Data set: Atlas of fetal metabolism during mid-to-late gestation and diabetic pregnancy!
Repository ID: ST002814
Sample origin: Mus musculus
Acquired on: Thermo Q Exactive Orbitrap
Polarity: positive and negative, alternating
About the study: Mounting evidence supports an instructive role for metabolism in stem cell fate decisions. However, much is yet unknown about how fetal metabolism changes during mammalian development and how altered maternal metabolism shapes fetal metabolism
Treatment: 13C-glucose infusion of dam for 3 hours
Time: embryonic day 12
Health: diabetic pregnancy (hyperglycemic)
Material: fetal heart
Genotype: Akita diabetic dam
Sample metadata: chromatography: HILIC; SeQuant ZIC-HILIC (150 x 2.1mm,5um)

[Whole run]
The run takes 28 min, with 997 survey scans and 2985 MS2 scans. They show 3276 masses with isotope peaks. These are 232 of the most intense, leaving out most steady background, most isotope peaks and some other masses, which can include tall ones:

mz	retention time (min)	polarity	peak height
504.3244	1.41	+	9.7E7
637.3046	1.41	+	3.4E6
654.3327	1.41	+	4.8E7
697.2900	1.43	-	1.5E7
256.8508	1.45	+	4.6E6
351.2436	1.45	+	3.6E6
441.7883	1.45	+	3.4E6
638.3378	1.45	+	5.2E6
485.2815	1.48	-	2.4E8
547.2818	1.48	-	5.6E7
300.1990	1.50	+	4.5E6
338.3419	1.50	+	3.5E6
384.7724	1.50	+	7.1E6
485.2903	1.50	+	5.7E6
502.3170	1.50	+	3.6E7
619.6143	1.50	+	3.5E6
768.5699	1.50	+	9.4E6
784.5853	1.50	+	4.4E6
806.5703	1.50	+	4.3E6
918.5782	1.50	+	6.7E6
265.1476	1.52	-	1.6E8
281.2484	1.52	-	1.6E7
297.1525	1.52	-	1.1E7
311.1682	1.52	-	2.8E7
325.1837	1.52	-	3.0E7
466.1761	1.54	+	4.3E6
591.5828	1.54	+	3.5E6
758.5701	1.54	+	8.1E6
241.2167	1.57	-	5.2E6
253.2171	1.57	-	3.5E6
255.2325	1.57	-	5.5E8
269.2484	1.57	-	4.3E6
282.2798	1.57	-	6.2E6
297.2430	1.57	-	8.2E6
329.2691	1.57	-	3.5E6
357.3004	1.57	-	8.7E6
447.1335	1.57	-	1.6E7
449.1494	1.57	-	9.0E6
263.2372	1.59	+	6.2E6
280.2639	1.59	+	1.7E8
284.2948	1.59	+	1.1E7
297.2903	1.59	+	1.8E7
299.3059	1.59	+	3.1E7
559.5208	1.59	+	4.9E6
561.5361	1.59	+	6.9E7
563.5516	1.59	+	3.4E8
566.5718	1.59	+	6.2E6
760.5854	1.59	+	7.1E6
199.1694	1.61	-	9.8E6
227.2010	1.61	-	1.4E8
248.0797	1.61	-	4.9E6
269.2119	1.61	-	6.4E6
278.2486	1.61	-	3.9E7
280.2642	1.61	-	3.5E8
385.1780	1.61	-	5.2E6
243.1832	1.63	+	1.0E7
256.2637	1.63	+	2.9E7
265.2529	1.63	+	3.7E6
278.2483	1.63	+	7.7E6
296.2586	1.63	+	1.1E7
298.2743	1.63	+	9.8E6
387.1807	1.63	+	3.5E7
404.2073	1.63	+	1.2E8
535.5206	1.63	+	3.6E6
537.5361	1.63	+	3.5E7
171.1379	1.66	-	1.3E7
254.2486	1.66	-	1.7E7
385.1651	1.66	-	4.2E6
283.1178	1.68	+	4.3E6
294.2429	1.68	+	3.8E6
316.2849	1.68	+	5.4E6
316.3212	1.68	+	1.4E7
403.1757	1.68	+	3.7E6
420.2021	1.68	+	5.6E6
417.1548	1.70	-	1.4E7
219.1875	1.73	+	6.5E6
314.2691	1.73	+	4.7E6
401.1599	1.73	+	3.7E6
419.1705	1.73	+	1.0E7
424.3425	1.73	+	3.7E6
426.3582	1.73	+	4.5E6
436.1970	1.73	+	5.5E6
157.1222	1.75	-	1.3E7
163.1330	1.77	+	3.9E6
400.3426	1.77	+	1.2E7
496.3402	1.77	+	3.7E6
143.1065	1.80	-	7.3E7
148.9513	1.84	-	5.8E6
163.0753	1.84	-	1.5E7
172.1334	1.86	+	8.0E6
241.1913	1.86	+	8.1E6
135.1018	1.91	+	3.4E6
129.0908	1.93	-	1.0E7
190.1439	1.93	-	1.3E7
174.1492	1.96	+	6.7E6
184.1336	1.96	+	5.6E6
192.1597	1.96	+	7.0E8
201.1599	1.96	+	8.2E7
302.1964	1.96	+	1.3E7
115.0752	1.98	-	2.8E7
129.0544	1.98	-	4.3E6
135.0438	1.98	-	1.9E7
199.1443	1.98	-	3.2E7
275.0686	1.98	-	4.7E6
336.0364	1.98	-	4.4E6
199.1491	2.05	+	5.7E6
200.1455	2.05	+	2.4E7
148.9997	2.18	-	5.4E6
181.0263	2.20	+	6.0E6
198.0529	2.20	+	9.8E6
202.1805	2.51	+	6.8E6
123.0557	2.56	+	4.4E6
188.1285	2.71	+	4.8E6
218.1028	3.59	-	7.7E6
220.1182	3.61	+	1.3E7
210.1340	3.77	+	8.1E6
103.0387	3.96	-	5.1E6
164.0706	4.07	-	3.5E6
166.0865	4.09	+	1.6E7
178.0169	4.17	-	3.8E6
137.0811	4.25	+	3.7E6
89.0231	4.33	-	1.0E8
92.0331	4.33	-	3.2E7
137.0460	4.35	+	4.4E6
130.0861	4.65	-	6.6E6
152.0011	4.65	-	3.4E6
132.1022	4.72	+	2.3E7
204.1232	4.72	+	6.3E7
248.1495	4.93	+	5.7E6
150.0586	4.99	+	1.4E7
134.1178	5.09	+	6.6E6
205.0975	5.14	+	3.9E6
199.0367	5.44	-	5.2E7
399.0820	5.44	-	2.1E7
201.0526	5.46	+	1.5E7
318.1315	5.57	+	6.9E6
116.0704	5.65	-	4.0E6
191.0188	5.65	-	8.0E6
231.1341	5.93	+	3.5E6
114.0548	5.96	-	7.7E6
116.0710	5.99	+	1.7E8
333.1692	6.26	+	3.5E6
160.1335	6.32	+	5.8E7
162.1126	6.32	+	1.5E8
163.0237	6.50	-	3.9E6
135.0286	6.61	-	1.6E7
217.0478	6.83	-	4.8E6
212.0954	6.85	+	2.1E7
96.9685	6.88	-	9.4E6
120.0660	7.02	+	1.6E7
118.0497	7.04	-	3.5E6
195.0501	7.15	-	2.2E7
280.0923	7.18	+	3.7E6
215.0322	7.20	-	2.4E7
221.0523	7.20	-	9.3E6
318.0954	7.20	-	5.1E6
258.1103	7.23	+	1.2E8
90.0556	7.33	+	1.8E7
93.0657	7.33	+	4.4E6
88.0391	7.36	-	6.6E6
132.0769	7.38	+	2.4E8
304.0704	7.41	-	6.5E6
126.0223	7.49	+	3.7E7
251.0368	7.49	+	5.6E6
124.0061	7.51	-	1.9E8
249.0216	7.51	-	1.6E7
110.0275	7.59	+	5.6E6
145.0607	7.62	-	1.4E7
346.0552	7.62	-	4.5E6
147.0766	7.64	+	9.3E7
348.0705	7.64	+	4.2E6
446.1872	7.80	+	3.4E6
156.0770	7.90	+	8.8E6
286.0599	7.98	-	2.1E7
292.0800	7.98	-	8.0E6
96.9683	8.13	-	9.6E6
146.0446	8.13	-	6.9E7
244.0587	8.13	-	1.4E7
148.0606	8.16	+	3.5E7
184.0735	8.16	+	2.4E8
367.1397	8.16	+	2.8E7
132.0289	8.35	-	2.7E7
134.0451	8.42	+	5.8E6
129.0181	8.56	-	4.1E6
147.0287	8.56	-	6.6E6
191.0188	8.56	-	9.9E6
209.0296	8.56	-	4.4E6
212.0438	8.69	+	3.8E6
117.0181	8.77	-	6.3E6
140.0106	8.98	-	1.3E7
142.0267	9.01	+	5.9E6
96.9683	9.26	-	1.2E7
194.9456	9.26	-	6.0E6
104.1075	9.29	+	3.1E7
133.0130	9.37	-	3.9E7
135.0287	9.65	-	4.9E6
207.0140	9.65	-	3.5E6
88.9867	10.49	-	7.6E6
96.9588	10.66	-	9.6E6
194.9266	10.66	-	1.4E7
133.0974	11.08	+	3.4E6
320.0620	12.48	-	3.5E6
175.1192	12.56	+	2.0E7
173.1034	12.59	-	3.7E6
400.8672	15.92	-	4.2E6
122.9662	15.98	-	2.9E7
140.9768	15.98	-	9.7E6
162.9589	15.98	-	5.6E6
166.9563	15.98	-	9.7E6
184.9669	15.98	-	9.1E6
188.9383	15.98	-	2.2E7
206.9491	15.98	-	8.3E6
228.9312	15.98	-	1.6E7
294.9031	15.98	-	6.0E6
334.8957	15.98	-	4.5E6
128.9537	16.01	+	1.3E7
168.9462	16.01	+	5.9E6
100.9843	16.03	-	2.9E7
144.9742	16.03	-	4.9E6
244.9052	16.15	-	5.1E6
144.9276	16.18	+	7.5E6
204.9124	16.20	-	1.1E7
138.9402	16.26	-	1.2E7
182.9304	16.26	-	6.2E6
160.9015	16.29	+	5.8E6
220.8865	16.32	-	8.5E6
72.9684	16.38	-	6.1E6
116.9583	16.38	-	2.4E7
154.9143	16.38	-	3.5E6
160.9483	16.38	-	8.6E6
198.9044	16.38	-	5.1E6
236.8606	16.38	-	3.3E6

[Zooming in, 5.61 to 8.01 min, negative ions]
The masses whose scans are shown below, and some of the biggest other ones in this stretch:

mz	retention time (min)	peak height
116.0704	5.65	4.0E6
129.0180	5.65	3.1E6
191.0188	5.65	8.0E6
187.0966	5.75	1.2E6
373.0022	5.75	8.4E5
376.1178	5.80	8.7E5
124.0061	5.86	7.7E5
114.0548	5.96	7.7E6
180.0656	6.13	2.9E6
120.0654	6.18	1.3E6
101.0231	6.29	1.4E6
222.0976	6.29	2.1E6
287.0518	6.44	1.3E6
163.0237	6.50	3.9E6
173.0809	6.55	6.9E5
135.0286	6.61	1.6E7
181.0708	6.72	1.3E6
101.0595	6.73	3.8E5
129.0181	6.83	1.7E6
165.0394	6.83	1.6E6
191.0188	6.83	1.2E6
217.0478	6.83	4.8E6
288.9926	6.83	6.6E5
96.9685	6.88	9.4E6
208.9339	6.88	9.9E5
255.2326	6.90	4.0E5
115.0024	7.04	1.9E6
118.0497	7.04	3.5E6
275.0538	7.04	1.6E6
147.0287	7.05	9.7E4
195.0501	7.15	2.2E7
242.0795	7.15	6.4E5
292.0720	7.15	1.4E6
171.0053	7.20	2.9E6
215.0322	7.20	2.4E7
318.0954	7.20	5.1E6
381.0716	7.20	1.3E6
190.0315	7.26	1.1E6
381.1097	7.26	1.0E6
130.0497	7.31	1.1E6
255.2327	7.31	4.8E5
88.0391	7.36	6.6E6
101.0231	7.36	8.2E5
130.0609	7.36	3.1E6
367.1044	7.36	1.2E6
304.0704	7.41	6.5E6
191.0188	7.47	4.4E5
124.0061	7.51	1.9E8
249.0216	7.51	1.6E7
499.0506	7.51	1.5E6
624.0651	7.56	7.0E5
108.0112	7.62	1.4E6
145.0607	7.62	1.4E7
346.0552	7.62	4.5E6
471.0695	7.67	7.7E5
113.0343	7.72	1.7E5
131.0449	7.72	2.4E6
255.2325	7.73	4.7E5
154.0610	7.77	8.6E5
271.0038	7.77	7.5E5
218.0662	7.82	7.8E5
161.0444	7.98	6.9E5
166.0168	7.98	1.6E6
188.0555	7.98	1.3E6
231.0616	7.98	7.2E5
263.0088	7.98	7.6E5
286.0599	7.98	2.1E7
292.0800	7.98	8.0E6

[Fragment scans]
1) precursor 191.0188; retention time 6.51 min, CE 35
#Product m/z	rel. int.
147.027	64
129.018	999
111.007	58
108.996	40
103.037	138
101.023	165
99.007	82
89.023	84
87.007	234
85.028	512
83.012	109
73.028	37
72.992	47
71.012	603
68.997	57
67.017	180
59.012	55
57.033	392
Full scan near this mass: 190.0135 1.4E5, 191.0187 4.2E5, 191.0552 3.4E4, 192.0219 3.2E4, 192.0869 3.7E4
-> Composition C6H7O7-; not identified further.

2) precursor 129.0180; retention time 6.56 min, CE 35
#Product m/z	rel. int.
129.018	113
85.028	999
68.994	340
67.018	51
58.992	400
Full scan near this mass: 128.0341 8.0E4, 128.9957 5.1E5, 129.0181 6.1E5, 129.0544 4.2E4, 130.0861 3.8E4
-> Best ion formula, uncertain: C5H5O4-.

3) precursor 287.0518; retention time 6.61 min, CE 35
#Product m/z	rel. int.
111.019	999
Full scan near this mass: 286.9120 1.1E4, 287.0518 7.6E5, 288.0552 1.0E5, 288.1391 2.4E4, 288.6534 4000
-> Best ion formula, uncertain: C10H11N2O8-. Confidence 0.76.
Candidates for C10H12N2O8 [M-H]-, with the chance of each: 0.16 Orotidine, O=C(O)c1cc(=O)[nH]c(=O)n1C1OC(CO)C(O)C1O | 0.84 other

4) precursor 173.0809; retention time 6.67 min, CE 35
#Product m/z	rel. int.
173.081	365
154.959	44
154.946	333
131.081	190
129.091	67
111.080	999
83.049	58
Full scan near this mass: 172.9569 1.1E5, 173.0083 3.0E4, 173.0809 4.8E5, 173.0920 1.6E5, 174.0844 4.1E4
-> C8H13O4-; most likely C8H14O4 as [M-H]-. No structure assigned.

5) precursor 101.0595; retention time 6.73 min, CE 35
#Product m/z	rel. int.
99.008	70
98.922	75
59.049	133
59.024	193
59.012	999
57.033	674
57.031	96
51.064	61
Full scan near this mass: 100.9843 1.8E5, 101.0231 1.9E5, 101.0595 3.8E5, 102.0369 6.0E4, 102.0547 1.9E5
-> Precursor loses C3H6 to 59.012. No formula scored well. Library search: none. The spectrum may be mixed.

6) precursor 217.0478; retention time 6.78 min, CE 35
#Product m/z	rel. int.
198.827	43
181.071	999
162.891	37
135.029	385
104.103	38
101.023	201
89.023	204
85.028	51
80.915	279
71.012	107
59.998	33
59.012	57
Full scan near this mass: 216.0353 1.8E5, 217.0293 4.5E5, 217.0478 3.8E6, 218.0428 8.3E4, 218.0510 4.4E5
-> [M+Cl]- of C6H14O6; a weak lead is Mannitol, OCC(O)C(O)C(O)C(O)CO or something close to it.

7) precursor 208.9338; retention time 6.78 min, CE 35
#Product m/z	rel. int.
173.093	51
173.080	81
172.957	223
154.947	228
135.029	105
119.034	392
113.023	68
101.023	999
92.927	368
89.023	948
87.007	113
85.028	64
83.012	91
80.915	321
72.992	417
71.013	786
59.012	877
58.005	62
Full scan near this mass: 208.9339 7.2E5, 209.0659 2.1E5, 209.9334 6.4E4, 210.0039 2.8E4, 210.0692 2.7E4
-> Precursor loses HCl to 172.957. No formula scored well. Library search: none.

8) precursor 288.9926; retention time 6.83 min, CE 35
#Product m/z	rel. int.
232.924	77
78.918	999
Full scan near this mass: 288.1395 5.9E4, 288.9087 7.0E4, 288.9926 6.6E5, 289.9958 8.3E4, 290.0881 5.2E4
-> Likely inorganic or metal-containing ion. Confidence 0.65.

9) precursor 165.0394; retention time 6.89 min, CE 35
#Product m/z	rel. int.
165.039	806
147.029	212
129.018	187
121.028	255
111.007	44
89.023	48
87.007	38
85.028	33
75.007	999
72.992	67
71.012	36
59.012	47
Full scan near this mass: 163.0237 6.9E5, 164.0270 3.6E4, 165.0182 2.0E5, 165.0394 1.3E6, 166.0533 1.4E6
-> Precursor loses H2O to 147.029, 2 H2O to 129.018. No formula scored well. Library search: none.

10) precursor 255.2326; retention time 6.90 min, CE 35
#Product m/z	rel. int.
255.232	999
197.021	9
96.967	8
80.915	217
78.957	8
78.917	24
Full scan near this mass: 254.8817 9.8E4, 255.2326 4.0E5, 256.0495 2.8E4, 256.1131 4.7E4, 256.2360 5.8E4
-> Composition C16H31O2-; not identified further.

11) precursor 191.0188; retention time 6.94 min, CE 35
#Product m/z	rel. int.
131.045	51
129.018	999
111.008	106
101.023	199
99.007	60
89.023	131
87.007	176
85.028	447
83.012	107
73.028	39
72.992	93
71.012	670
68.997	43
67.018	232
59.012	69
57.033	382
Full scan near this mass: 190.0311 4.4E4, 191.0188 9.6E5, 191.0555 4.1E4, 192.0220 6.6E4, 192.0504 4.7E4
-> Composition C6H7O7-; not identified further.

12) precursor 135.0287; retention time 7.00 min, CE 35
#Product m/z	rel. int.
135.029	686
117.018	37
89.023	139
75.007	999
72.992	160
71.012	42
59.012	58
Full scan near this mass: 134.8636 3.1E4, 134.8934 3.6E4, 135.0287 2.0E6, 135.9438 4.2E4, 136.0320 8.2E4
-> Precursor loses CH2O2 to 89.023, C2H4O2 to 75.007. No formula scored well. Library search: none.

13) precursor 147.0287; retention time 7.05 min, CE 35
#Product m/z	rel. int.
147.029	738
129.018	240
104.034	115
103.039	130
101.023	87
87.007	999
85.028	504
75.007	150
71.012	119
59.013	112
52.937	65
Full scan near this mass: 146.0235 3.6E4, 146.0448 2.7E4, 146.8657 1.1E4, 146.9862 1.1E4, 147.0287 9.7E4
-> Precursor loses H2O to 129.018, CO2 to 103.039, C2H4O2 to 87.007. No formula scored well. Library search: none.

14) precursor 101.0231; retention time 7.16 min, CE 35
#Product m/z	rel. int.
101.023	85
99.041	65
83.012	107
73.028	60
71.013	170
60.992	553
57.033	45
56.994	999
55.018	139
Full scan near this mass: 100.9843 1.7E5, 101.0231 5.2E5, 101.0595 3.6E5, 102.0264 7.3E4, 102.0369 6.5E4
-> No formula scored well. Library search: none. The spectrum may be mixed.

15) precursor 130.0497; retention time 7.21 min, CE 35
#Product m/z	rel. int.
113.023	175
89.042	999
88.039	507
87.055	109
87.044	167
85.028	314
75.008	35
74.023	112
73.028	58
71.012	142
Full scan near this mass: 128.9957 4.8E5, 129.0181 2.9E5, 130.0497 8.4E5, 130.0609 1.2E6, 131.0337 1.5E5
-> Precursor loses C2H2O to 88.039, CH3NO to 85.028. No formula scored well. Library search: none. The spectrum may be mixed.

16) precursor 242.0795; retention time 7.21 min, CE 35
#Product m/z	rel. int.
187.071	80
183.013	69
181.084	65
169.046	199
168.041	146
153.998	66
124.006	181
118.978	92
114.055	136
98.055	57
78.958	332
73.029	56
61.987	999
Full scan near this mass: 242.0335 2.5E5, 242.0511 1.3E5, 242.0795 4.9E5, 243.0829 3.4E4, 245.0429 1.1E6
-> Composition C7H17NO6P-; not identified further. This scan alone may not settle the call.

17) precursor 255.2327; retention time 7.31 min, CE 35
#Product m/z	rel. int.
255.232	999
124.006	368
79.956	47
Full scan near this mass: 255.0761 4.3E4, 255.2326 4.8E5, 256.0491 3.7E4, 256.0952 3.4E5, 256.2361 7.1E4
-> Best ion formula, uncertain: C16H31O2-.

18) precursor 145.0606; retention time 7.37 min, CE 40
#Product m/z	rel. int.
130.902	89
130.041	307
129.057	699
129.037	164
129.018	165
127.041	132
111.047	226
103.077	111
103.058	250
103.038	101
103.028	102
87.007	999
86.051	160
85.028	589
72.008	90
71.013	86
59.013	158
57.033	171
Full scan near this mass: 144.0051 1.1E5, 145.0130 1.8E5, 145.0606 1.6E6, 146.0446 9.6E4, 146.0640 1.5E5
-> No formula scored well. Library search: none.

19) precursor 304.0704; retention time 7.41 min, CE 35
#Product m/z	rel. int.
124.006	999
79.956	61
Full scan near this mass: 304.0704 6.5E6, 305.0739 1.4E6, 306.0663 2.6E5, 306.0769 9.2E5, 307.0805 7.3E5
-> Best ion formula, uncertain: C8H18NO9S-. This ion alone may not settle the call.

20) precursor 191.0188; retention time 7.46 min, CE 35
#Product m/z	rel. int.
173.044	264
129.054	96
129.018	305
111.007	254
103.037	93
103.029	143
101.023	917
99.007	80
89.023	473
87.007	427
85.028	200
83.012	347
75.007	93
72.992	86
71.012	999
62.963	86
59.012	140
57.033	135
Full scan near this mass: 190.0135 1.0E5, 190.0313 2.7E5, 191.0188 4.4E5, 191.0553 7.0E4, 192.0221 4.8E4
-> Composition C6H7O7-; not identified further. This scan alone may not settle the call.

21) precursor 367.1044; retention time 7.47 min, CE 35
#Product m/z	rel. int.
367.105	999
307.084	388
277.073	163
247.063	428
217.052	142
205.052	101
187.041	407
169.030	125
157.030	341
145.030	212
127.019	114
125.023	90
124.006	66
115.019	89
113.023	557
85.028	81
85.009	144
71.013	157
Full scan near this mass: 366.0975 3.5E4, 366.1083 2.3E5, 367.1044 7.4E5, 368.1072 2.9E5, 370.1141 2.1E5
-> Precursor loses C2H4O2 to 307.084, C6H10O5 to 205.052, C6H12O6 to 187.041. Formula candidates: C18H15N4O5-, score 0.09. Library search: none.

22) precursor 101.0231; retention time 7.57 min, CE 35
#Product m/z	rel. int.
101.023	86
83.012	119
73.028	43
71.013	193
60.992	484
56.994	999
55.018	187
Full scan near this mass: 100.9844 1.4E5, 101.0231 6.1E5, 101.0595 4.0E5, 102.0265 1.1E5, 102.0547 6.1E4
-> Precursor loses H2O to 83.012, CH2O to 71.013, CH2O2 to 55.018. No formula scored well. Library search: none.

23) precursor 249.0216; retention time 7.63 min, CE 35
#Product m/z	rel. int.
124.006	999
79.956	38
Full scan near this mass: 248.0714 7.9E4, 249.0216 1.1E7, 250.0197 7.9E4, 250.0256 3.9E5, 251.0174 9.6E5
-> Best ion formula, uncertain: C4H13N2O6S2-.

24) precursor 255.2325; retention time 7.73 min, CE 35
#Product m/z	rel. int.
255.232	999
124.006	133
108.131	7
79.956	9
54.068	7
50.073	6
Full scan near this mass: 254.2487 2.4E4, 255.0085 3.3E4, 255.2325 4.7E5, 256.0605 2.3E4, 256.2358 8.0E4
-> Best ion formula, uncertain: C16H31O2-.

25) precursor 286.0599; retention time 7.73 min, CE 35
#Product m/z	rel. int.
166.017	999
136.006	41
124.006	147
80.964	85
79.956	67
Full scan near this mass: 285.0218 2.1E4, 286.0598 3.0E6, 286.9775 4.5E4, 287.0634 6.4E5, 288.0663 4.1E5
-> C8H16NO8S-; most likely C8H17NO8S as [M-H]-. No structure assigned.

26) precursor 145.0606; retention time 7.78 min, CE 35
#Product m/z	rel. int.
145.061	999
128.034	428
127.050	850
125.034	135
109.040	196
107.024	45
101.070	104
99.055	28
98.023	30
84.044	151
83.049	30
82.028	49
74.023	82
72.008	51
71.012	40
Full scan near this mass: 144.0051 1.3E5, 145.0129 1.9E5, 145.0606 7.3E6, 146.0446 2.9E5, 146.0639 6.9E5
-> Precursor loses NH3 to 128.034, H2O to 127.050, 2 H2O to 109.040, CO2 to 101.070. No formula scored well. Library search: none.

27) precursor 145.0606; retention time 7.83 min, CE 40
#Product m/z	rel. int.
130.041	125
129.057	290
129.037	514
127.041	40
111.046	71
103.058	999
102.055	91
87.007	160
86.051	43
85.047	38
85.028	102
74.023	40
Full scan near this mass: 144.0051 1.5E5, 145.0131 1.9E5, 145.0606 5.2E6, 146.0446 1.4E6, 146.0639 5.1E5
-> No formula scored well. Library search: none.

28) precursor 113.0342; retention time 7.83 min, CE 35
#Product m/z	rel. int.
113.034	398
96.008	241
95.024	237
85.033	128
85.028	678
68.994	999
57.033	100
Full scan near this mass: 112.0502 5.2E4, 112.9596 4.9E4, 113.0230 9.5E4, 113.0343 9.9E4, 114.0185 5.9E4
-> No formula scored well. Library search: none. The spectrum may be mixed.

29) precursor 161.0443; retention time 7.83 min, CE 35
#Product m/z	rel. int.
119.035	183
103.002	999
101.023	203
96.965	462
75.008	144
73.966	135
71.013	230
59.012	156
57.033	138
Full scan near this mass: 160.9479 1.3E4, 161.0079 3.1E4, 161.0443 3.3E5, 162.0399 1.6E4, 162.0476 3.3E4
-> Composition C6H9O5-; not identified further. This scan alone may not settle the call.

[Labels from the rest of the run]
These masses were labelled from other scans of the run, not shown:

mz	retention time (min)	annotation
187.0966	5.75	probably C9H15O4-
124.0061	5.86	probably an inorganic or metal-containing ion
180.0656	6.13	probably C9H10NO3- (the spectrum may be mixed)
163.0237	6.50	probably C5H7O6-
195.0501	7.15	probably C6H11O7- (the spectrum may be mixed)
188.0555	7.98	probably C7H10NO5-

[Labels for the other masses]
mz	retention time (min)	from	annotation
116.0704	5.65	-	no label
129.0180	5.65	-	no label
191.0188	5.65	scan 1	probably C6H7O7-
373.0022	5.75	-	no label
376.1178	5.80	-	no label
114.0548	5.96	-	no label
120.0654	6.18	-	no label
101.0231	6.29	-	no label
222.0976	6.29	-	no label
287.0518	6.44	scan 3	tentatively C10H11N2O8-
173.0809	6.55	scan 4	probably C8H14O4 [M-H]-
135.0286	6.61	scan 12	no label
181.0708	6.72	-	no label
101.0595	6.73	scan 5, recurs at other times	no label (perhaps background, or a peak's tail)
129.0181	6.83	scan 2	tentatively C5H5O4-
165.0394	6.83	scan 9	no label
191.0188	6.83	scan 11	probably C6H7O7-
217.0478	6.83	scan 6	tentatively Mannitol or an isomer, C6H14O6 [M+Cl]-
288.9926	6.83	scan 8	probably an inorganic or metal-containing ion
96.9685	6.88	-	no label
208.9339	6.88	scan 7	no label
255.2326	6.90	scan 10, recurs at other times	probably C16H31O2- (perhaps background, or a peak's tail)
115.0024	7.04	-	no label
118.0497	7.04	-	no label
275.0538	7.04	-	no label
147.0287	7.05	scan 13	no label
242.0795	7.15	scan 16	probably C7H17NO6P-
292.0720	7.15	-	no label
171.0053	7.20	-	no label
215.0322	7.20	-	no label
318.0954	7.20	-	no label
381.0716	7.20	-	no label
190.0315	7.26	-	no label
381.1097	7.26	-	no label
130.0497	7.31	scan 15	no label
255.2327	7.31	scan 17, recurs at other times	tentatively C16H31O2- (perhaps background, or a peak's tail)
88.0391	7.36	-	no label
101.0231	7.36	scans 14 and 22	no label
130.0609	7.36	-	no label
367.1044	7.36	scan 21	no label
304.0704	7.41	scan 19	tentatively C8H18NO9S-
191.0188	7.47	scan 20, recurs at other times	probably C6H7O7- (perhaps background, or a peak's tail)
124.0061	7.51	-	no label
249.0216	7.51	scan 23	tentatively C4H13N2O6S2-
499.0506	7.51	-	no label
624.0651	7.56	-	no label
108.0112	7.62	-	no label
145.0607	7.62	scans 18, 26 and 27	no label
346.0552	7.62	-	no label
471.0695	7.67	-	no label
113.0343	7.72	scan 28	no label
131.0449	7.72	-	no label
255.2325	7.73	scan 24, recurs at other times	tentatively C16H31O2- (perhaps background, or a peak's tail)
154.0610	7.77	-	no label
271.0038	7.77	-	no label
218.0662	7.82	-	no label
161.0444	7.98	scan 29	probably C6H9O5-
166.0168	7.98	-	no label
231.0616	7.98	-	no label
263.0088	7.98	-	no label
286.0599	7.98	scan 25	probably C8H17NO8S [M-H]-
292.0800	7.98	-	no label